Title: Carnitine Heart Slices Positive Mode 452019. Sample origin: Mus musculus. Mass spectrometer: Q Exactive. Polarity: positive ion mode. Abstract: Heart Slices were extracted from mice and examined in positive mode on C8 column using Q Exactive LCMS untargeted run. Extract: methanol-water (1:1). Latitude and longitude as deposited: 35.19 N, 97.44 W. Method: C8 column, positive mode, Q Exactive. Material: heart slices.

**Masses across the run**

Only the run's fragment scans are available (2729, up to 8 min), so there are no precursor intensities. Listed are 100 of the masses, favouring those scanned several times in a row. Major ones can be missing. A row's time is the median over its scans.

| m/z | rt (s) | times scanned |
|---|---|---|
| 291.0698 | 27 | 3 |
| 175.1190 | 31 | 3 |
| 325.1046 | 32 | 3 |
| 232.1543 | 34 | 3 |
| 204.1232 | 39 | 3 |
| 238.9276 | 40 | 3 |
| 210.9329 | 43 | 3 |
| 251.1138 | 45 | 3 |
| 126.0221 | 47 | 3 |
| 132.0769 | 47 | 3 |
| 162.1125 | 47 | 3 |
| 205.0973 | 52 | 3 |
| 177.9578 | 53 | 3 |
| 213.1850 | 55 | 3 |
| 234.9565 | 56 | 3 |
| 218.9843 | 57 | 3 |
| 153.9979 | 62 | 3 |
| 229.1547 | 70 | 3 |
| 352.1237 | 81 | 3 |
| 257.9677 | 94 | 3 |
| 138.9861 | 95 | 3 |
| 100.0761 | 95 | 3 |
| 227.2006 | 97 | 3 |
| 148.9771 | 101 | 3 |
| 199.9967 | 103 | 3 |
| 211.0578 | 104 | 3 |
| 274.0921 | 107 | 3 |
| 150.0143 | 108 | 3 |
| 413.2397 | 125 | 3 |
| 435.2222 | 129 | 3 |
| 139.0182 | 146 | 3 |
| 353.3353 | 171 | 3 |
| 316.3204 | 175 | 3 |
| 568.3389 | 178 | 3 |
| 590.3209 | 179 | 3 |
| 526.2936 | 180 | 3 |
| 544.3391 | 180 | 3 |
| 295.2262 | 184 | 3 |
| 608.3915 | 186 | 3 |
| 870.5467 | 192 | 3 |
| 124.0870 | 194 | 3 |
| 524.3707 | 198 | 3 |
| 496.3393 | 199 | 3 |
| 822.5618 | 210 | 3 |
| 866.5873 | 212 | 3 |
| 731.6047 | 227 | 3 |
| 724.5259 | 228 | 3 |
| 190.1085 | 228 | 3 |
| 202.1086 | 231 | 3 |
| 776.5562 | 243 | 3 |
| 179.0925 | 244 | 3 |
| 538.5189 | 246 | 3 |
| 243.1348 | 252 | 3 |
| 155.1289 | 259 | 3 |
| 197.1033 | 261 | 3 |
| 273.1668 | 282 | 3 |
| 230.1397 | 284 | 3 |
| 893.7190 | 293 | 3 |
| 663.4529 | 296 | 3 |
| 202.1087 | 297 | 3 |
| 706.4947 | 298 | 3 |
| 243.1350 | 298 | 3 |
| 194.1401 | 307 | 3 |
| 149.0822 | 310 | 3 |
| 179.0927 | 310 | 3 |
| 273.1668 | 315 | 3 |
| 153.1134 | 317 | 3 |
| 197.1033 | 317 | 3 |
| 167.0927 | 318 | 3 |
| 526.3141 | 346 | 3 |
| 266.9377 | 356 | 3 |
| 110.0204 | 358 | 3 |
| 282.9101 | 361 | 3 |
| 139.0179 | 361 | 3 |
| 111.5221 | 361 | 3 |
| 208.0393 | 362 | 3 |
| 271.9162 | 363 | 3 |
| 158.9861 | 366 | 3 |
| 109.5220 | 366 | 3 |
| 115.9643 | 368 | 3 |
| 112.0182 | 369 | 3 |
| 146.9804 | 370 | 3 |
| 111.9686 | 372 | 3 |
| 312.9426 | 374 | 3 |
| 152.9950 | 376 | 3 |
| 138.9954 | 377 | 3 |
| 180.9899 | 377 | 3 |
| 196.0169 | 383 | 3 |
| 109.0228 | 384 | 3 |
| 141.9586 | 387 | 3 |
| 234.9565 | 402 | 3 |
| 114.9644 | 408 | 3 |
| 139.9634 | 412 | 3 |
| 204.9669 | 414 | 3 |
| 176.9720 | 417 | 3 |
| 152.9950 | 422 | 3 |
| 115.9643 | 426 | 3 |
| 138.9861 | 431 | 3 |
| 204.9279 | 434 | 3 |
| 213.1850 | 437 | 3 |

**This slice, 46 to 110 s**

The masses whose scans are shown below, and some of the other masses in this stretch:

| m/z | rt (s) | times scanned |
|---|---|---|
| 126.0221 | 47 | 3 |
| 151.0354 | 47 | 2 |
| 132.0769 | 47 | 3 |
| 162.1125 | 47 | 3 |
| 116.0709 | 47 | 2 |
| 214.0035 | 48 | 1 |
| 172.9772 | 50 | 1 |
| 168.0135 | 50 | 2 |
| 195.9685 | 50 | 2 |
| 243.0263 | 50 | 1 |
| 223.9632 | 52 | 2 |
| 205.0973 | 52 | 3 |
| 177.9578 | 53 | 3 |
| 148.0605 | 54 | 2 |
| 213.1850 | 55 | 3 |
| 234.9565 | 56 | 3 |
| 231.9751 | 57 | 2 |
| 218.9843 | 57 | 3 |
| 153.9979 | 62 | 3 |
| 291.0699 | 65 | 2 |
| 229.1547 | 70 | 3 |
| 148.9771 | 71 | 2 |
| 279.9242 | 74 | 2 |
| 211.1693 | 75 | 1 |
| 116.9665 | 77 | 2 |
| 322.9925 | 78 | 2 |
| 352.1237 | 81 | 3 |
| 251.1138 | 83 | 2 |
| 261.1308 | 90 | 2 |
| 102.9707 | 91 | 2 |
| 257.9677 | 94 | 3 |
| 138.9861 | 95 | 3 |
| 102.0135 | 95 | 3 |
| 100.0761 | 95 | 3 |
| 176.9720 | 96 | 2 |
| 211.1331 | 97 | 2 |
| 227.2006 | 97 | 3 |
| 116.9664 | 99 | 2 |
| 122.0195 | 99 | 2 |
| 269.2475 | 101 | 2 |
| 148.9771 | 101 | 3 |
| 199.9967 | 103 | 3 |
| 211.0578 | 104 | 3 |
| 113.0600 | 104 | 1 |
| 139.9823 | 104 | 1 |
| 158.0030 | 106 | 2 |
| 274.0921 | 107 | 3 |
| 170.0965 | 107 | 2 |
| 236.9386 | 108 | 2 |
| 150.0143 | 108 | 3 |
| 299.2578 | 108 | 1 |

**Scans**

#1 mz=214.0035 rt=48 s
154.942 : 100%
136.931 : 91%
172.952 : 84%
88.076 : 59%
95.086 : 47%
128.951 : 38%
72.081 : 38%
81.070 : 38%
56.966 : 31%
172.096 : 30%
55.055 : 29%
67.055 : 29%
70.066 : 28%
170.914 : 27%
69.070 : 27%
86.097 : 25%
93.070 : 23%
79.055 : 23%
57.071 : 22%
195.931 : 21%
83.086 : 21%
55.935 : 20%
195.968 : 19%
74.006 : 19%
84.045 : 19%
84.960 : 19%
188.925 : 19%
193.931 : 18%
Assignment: Reads as iron adduct ion (FeC6H10N2O3+). This scan alone may not settle the call. Confidence 0.83.

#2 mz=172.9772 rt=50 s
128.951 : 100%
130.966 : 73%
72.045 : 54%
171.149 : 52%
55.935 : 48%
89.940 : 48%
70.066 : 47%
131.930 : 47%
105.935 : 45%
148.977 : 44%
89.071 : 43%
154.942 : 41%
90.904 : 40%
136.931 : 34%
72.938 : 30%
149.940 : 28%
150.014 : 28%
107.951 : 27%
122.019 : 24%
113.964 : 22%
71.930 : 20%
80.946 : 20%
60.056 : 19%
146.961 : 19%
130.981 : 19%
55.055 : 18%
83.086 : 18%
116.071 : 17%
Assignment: Likely inorganic or metal-containing ion. Confidence 0.80.

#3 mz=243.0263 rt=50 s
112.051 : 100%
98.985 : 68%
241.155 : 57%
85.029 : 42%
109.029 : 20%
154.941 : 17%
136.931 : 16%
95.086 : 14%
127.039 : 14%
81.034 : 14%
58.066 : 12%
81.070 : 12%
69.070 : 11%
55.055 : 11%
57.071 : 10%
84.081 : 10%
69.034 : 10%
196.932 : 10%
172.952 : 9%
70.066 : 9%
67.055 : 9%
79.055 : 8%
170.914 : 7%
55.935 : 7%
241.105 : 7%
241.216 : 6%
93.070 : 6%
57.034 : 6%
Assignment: Low-mass fragments fit 112.051 C4H6N3O+, 109.029 C6H5O2+, 85.029 C4H5O2+, 81.034 C5H5O+, 69.034 C4H5O+, 57.071 C4H9+, 57.034 C3H5O+, 55.055 C4H7+.

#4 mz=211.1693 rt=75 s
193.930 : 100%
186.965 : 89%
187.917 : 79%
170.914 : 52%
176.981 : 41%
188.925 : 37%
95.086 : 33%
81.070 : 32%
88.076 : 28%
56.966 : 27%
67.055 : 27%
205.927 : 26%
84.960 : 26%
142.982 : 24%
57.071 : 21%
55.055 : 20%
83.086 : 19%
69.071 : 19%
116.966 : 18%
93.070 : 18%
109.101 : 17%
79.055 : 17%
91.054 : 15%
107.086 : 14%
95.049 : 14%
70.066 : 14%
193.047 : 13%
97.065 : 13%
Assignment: Low-mass fragments fit 109.101 C8H13+, 107.086 C8H11+, 97.065 C6H9O+, 95.086 C7H11+, 95.049 C6H7O+, 93.070 C7H9+, 83.086 C6H11+, 81.070 C6H9+, 79.055 C6H7+, 69.071 C5H9+, 67.055 C5H7+, 57.071 C4H9+, 55.055 C4H7+.

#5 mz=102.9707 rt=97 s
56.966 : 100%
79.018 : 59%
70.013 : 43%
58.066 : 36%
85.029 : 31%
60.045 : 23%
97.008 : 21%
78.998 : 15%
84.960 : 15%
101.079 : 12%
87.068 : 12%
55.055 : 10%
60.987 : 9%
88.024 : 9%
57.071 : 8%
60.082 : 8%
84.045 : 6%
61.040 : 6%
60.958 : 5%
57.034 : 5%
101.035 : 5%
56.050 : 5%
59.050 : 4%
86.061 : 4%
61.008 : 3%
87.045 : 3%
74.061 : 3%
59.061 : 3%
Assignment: Mass differences fit H2O to 84.960, CH2O2 to 56.966.

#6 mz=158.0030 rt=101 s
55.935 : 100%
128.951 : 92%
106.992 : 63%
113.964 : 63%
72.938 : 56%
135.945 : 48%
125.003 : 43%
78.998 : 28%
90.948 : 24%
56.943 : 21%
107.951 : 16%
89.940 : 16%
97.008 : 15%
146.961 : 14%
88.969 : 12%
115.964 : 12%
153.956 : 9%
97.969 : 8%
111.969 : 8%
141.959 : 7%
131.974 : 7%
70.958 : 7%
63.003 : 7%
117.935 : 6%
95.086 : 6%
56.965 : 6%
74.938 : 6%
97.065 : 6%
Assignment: Likely inorganic or metal-containing ion. Confidence 0.80.

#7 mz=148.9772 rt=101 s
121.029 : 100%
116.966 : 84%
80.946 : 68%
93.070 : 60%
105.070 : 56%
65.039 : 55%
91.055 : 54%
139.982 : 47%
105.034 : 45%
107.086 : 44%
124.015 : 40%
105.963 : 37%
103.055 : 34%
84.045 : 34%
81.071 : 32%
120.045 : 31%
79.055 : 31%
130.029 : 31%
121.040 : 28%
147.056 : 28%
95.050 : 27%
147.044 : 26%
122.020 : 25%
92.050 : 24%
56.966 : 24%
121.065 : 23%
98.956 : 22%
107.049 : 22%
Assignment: Unassigned.

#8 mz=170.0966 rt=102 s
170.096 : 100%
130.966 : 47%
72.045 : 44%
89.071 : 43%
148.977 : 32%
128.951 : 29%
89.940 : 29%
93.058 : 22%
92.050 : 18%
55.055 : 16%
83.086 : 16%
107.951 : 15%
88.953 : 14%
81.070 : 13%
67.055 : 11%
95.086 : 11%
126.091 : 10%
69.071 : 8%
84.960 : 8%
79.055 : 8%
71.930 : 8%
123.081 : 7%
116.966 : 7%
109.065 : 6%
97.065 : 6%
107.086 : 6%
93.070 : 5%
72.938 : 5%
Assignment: Tentative composition C12H12N+. Much of the strong signal is not assigned to this ion.

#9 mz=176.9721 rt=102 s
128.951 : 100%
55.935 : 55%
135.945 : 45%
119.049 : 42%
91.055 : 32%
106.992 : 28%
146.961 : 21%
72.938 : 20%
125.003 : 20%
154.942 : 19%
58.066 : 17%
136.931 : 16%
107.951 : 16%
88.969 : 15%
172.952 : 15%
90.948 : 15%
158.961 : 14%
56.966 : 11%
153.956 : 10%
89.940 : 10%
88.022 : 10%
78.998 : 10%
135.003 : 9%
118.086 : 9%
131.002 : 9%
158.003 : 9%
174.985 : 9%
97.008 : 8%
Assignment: Likely inorganic or metal-containing ion. Confidence 0.80.

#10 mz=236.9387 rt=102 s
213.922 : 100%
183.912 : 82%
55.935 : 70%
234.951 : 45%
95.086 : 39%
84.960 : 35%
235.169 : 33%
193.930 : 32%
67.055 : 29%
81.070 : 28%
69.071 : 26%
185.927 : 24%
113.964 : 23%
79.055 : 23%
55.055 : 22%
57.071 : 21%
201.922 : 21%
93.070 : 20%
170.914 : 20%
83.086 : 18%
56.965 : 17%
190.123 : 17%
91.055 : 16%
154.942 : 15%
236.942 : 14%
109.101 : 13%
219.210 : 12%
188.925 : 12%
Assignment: Likely inorganic or metal-containing ion. This scan alone may not settle the call. Confidence 0.78.

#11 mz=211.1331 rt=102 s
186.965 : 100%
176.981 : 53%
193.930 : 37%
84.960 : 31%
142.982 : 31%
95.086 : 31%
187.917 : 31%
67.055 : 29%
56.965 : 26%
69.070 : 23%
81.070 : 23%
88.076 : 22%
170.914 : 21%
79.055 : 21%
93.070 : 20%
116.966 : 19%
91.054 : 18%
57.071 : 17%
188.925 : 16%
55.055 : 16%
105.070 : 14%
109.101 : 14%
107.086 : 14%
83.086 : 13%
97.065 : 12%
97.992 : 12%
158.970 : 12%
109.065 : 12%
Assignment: Tentative composition C12H19O3+. Much of the strong signal is not assigned to this ion.

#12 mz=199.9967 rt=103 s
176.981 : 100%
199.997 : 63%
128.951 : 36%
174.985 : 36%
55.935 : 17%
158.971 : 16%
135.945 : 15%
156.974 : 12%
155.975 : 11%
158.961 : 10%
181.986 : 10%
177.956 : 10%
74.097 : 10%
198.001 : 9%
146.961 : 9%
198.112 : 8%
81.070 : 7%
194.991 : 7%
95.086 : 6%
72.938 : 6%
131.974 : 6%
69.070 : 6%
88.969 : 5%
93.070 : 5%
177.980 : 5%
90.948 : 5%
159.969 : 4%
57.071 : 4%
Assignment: Likely inorganic or metal-containing ion. Confidence 0.80.

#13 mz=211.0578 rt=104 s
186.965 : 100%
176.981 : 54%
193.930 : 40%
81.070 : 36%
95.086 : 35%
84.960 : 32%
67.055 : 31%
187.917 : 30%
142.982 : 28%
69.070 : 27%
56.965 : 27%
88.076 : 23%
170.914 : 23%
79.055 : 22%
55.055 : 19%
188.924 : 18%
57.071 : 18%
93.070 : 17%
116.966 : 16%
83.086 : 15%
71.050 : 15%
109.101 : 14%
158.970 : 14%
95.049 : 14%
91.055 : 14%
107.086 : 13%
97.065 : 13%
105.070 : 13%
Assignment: Low-mass fragments fit 97.065 C6H9O+, 95.049 C6H7O+, 83.086 C6H11+, 81.070 C6H9+, 79.055 C6H7+, 71.050 C4H7O+, 69.070 C5H9+, 67.055 C5H7+, 57.071 C4H9+, 55.055 C4H7+.

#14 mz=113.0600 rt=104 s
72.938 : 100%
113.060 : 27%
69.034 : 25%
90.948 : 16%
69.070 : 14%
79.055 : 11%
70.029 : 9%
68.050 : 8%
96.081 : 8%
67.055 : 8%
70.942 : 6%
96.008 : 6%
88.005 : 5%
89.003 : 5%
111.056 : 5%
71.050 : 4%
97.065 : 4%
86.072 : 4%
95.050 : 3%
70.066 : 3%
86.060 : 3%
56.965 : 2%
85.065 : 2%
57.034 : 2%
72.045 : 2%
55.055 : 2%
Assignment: Ion formula C6H9O2+; adduct and structure open. May be an in-source fragment. Much of the strong signal is not assigned to this ion.

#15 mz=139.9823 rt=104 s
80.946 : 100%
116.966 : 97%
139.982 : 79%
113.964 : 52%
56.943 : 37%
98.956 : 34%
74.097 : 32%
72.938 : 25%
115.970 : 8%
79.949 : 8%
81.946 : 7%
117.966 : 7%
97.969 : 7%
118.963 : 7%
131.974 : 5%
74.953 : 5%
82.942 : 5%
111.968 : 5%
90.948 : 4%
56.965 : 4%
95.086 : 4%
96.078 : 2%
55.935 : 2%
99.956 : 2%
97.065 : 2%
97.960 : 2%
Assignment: Likely inorganic or metal-containing ion. Confidence 0.80.

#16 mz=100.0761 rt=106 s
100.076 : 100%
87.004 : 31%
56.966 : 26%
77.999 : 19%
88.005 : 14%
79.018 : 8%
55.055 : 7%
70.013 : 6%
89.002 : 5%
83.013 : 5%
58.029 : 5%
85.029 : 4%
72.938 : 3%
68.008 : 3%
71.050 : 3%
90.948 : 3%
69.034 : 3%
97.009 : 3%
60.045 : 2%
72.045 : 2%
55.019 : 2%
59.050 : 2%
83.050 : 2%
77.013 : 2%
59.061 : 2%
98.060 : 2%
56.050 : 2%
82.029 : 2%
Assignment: Likely formula C5H9NO ([M+H]+, ion C5H10NO+).

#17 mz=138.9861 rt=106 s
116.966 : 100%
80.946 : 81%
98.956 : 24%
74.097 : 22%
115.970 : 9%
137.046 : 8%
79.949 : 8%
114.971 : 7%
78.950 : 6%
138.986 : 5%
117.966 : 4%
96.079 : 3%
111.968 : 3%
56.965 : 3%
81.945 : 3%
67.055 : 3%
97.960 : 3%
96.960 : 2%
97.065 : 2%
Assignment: Likely inorganic or metal-containing ion. Confidence 0.80.

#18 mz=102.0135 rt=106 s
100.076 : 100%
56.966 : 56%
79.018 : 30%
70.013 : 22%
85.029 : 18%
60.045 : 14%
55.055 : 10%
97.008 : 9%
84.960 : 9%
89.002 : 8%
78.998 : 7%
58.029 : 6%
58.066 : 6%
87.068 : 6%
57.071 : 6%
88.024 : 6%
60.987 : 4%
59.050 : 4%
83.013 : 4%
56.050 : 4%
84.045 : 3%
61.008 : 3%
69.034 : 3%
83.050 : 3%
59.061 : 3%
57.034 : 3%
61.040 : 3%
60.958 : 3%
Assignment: Not annotated.

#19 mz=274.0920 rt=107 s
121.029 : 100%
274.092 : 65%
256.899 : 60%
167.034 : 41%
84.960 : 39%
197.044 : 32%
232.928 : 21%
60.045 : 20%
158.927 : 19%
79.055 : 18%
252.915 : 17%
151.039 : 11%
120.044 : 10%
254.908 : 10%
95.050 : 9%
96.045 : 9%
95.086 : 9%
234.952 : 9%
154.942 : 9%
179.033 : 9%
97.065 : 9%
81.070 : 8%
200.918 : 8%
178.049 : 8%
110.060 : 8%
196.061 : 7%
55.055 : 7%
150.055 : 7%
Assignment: [M+H-H2O]+ of C11H17NO8; a weak lead is 5-N-Acetyl-2-deoxy-2,3-didehydro-neuraminic acid, CC(=O)NC1C(O)C=C(C(=O)O)OC1C(O)C(O)CO or something close to it. Confidence 0.51.
Structure candidates, most likely first:
5-N-Acetyl-2-deoxy-2,3-didehydro-neuraminic acid, CC(=O)NC1C(O)C=C(C(=O)O)OC1C(O)C(O)CO as [M+H-H2O]+: 0.41
N-acetylneuraminate, CC(=O)NC1C(O)CC(O)(C(=O)O)OC1C(O)C(O)CO as [M+H-2H2O]+: 0.24
CC(=O)NC1C2CC(O)(OC1C(O)C(O)CO)C(=O)O2 as [M+H-H2O]+: 0.07
none of these: 0.28
Fragment ions:
274.092: precursor
197.044: C9H9O5+ loss of C2H7NO2
196.061: C9H10NO4+ loss of C2H6O3
167.034: C8H7O4+
151.039: C8H7O3+
150.055: C8H8NO2+
121.029: C7H5O2+
120.044: C7H6NO+
110.060: C6H8NO+
97.065: C6H9O+
96.045: C5H6NO+
95.086: C7H11+
95.050: C6H7O+
81.070: C6H9+
79.055: C6H7+
60.045: C2H6NO+
55.055: C4H7+

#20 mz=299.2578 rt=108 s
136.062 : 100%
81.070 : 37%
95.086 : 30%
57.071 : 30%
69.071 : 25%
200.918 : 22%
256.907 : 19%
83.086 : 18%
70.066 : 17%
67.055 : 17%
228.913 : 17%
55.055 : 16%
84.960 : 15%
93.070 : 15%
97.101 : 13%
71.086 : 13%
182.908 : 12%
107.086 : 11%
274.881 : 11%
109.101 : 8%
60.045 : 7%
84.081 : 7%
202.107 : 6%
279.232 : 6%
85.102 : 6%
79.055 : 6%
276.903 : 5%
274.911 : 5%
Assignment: Low-mass fragments fit 109.101 C8H13+, 97.101 C7H13+, 95.086 C7H11+, 93.070 C7H9+, 85.102 C6H13+, 84.081 C5H10N+, 83.086 C6H11+, 81.070 C6H9+, 79.055 C6H7+, 71.086 C5H11+, 70.066 C4H8N+, 69.071 C5H9+, 67.055 C5H7+, 60.045 C2H6NO+, 57.071 C4H9+, 55.055 C4H7+. Possible markers: 70.066 (proline immonium).

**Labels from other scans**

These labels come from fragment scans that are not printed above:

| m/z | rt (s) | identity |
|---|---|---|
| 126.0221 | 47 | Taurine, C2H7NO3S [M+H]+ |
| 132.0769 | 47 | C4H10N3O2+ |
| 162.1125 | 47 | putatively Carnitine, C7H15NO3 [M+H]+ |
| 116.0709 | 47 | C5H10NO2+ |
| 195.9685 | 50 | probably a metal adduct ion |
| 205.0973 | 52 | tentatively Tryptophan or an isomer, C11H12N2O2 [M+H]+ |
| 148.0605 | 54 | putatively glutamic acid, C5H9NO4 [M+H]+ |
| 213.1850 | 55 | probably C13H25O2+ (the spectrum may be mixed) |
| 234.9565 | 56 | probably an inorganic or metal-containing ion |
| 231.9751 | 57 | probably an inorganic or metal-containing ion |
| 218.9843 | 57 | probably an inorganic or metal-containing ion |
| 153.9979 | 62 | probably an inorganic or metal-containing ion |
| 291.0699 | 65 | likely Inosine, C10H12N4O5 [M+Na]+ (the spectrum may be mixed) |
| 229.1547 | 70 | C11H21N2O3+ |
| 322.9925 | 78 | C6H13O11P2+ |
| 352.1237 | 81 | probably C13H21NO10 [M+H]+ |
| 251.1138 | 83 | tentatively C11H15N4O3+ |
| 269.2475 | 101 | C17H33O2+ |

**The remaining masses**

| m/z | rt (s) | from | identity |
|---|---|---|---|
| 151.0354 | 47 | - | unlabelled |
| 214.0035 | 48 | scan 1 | probably an iron adduct ion |
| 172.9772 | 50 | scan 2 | probably an inorganic or metal-containing ion |
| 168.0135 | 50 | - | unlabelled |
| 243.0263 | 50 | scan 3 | unlabelled |
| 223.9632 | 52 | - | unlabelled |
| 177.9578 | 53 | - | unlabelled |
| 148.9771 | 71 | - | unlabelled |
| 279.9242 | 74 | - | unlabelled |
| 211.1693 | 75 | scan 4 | unlabelled |
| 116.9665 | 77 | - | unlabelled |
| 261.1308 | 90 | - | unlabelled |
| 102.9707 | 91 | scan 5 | unlabelled |
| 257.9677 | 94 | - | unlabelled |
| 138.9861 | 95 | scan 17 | probably an inorganic or metal-containing ion |
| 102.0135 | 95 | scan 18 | unlabelled |
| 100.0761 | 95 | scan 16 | probably C5H9NO [M+H]+ |
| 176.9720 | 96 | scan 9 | probably an inorganic or metal-containing ion |
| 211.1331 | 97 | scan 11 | tentatively C12H19O3+ (the spectrum may be mixed) |
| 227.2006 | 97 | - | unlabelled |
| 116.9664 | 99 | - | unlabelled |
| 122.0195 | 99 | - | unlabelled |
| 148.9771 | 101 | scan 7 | unlabelled |
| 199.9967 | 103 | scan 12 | probably an inorganic or metal-containing ion |
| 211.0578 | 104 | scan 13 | unlabelled |
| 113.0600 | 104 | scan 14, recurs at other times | probably C6H9O2+ (the spectrum may be mixed) (perhaps background, or a peak's tail) |
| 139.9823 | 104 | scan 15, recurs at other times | probably an inorganic or metal-containing ion (perhaps background, or a peak's tail) |
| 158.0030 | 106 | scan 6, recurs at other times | probably an inorganic or metal-containing ion (perhaps background, or a peak's tail) |
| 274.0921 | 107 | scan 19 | tentatively 5-N-Acetyl-2-deoxy-2,3-didehydro-neuraminic acid or an isomer, C11H17NO8 [M+H-H2O]+ |
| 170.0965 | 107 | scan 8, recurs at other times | tentatively C12H12N+ (the spectrum may be mixed) (perhaps background, or a peak's tail) |
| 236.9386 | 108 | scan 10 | probably an inorganic or metal-containing ion |
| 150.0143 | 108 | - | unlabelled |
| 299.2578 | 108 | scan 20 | unlabelled |